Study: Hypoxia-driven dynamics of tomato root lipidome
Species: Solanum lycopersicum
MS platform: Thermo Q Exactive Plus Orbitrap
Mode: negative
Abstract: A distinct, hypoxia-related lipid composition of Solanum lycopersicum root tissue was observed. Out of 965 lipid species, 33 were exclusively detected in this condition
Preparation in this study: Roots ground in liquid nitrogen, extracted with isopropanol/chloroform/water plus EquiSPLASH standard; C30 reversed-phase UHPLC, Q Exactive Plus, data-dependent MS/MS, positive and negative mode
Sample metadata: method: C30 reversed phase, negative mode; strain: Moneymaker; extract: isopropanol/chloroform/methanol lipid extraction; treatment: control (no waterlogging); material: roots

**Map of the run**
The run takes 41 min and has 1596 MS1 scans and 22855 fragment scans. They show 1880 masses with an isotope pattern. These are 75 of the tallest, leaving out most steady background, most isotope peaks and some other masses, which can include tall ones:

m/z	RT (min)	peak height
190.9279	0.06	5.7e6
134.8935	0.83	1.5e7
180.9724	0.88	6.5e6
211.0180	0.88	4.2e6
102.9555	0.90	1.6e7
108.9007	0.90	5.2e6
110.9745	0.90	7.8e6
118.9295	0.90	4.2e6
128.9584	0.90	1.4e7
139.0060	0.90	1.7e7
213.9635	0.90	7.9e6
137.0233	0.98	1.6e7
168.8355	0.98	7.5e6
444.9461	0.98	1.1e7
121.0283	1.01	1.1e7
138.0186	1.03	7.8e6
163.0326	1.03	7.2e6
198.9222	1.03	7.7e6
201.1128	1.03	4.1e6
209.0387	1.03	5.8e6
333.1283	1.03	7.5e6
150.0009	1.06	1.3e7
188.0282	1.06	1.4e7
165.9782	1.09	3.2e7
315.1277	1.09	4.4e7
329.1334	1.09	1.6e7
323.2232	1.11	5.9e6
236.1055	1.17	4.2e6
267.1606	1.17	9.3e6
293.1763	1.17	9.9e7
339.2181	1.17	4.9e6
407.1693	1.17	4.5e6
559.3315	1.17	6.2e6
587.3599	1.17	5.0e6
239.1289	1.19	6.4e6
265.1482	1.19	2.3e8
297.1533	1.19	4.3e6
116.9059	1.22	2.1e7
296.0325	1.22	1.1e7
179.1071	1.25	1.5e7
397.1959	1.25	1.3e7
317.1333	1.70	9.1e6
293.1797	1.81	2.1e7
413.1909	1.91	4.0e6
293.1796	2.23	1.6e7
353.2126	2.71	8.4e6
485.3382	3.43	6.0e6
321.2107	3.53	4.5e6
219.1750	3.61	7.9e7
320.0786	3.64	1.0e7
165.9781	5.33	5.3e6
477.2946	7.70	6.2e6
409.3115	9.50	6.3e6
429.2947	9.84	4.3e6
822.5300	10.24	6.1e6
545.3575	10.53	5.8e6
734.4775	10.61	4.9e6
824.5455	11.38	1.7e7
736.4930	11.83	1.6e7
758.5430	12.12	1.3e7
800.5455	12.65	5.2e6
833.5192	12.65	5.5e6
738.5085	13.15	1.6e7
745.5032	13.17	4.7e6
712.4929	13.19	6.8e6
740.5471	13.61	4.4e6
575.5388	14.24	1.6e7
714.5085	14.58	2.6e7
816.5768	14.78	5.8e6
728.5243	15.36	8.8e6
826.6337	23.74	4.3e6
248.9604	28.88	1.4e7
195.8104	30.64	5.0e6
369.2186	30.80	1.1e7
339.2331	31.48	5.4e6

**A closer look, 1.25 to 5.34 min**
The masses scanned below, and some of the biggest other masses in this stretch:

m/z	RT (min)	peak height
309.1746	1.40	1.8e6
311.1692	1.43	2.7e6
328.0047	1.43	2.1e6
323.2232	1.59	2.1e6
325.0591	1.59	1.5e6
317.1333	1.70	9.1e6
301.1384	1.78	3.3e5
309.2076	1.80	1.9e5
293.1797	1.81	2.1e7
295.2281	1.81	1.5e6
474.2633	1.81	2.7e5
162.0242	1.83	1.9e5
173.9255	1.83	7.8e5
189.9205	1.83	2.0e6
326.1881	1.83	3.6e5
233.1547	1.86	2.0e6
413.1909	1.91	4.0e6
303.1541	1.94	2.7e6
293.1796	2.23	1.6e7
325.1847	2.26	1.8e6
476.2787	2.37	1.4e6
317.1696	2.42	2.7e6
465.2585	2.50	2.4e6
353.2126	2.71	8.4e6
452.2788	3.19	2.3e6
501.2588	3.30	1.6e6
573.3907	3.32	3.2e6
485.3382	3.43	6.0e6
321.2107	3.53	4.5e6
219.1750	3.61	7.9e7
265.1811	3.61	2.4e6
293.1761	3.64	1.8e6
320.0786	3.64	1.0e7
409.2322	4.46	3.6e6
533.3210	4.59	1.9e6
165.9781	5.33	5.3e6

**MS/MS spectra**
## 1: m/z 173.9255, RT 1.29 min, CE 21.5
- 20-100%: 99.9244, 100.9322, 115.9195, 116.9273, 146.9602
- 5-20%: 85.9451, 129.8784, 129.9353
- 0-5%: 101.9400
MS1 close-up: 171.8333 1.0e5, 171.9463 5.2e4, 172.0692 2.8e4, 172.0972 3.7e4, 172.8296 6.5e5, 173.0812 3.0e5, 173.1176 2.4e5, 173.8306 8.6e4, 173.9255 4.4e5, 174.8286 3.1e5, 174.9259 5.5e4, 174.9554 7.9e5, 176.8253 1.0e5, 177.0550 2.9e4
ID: Likely inorganic or metal-containing ion. Estimated probability 0.80.

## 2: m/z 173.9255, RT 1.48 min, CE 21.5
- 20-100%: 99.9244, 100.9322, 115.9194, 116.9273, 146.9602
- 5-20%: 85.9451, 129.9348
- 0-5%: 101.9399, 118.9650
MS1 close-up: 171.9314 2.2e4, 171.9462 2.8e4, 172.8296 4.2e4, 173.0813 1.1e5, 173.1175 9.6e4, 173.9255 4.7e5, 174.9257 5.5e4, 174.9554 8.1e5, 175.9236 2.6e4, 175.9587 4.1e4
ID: Likely inorganic or metal-containing ion. Estimated probability 0.80.

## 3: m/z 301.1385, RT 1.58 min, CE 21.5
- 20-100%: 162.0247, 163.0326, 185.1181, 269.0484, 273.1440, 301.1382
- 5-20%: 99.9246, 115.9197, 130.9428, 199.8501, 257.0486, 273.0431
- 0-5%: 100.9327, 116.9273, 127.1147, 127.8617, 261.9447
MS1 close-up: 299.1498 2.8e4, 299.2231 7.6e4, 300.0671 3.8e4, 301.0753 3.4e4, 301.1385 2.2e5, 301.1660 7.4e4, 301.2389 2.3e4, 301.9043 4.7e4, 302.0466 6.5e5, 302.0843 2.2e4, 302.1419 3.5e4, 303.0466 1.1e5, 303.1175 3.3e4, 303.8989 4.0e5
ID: Tentative composition C17H21N2OS-.

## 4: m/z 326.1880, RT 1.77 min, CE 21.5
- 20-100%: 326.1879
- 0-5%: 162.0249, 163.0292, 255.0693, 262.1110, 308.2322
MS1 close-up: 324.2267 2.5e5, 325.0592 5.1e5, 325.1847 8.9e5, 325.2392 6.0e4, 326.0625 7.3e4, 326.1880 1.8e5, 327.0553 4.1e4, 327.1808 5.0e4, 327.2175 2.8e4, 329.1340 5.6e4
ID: Tentative composition C18H29O3S-. The selected precursor is its M+1 isotope peak.

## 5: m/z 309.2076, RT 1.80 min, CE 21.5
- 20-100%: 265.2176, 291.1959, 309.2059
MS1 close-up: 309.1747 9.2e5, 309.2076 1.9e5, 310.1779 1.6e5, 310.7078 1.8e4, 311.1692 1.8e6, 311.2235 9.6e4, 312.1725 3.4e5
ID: Likely formula C18H30O4 ([M-H]-, ion C18H29O4-). Estimated probability 0.71. The spectrum may be mixed.
Peak formulas, by exact mass:
  309.2059 precursor
  291.1959 C18H27O3- loss of H2O
  265.2176 C17H29O2- loss of CO2

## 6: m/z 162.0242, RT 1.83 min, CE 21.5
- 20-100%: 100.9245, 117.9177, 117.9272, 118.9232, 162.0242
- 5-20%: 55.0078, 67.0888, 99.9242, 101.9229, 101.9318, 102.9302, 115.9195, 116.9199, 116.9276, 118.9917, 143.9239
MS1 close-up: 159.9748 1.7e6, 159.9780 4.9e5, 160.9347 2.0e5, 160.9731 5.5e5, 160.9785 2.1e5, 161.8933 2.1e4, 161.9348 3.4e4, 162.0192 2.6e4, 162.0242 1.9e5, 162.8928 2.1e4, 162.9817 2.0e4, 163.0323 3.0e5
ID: Likely inorganic or metal-containing ion. Estimated probability 0.80.

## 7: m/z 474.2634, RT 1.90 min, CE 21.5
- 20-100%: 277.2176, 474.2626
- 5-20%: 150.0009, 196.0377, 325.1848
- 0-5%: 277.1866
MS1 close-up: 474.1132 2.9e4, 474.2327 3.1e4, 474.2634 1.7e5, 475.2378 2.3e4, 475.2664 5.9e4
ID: lysophosphatidylethanolamine; LPE 18:3; C23H42NO7P; [M-H]-.
Peak formulas, by exact mass:
  474.2626 precursor
  277.2176 C18H29O2- loss of C5H12NO5P
  196.0377 C5H11NO5P-

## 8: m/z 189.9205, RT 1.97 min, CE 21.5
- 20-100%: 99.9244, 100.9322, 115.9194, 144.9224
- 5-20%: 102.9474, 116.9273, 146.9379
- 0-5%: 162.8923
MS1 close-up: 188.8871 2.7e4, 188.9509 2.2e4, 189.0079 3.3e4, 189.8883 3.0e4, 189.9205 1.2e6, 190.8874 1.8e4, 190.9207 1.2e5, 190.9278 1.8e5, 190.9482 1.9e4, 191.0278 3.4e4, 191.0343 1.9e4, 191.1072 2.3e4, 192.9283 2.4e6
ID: Likely inorganic or metal-containing ion. Estimated probability 0.80.

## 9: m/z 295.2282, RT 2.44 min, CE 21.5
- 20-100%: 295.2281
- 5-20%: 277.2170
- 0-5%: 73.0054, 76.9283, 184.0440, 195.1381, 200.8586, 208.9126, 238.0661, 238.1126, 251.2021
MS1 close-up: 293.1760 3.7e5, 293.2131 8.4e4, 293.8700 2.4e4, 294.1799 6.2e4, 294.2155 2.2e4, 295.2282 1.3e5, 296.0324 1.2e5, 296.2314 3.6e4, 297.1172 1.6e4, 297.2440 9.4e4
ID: Likely formula C18H32O3 ([M-H]-, ion C18H31O3-). Estimated probability 0.99. Likely class: Fatty Acyls.
Peak formulas, by exact mass:
  295.2281 precursor
  277.2170 C18H29O2- loss of H2O
  251.2021 C16H27O2- loss of C2H4O
  195.1381 C12H19O2- loss of C6H12O

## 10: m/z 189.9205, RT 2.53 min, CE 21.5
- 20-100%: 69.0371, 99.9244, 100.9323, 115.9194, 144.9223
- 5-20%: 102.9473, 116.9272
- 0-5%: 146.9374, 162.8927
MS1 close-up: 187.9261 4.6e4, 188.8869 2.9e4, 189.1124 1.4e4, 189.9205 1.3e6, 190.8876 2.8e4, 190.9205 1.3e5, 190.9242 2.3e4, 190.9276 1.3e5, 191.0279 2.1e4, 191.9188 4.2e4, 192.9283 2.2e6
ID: Likely inorganic or metal-containing ion. Estimated probability 0.80.

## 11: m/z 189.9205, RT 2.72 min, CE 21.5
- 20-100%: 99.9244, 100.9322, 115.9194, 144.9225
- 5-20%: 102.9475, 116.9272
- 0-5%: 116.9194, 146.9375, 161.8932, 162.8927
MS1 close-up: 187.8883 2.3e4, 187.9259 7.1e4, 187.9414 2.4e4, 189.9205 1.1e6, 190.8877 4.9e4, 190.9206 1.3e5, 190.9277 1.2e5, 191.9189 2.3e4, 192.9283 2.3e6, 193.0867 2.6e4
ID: Likely inorganic or metal-containing ion. Estimated probability 0.80.

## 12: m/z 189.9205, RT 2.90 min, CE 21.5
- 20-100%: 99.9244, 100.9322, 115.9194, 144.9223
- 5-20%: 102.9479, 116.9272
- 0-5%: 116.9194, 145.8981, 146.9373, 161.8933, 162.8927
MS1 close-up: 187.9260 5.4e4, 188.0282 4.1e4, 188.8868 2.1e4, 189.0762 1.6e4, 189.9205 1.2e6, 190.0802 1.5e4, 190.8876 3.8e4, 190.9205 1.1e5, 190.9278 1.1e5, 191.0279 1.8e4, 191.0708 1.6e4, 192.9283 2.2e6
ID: Likely inorganic or metal-containing ion. Estimated probability 0.80.

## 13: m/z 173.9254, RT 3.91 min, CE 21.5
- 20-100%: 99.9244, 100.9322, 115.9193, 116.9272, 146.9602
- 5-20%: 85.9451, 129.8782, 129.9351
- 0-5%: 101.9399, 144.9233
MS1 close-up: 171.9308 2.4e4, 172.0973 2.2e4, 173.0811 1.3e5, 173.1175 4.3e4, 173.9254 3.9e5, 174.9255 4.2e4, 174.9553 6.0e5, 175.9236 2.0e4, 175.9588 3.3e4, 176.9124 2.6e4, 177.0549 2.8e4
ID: Likely inorganic or metal-containing ion. Estimated probability 0.80.

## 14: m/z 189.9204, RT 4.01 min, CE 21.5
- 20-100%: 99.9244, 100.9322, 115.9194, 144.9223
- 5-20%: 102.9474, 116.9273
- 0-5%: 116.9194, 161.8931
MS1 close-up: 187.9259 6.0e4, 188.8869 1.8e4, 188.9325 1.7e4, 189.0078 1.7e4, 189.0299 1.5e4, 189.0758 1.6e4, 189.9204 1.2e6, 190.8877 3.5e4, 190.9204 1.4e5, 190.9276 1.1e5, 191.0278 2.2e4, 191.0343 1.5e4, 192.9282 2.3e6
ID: Likely inorganic or metal-containing ion. Estimated probability 0.80.

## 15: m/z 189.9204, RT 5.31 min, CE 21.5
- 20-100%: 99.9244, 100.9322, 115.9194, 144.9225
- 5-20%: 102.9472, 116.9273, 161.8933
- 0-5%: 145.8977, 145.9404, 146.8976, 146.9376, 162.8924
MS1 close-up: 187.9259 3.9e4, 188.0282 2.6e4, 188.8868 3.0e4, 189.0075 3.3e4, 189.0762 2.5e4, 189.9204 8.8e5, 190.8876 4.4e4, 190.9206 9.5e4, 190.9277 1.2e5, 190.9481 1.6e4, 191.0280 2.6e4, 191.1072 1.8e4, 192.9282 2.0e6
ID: Likely inorganic or metal-containing ion. Estimated probability 0.80.

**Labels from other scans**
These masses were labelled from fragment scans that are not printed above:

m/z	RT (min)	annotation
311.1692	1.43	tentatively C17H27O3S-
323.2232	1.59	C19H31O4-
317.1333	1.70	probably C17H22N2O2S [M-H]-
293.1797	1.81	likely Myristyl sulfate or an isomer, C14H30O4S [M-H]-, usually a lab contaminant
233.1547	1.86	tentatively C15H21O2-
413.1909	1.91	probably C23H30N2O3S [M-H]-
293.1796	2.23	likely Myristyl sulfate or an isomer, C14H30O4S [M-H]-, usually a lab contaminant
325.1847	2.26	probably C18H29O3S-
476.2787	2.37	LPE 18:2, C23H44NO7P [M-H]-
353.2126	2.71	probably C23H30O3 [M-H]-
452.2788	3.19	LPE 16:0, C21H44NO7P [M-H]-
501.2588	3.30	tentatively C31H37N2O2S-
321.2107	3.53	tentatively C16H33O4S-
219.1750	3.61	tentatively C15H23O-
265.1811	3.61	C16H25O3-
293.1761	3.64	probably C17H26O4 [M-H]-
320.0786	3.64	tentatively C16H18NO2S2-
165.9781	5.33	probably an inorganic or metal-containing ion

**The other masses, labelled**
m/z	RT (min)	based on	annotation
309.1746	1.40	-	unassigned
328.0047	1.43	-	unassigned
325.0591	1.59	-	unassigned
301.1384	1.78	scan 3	tentatively C17H21N2OS-
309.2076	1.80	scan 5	probably C18H30O4 [M-H]- (the spectrum may be mixed)
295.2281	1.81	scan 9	probably C18H32O3 [M-H]-
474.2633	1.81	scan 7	LPE 18:3, C23H42NO7P [M-H]-
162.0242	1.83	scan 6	probably an inorganic or metal-containing ion
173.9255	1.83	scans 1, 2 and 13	probably an inorganic or metal-containing ion
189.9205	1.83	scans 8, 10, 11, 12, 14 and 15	probably an inorganic or metal-containing ion
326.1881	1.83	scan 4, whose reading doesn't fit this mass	unassigned
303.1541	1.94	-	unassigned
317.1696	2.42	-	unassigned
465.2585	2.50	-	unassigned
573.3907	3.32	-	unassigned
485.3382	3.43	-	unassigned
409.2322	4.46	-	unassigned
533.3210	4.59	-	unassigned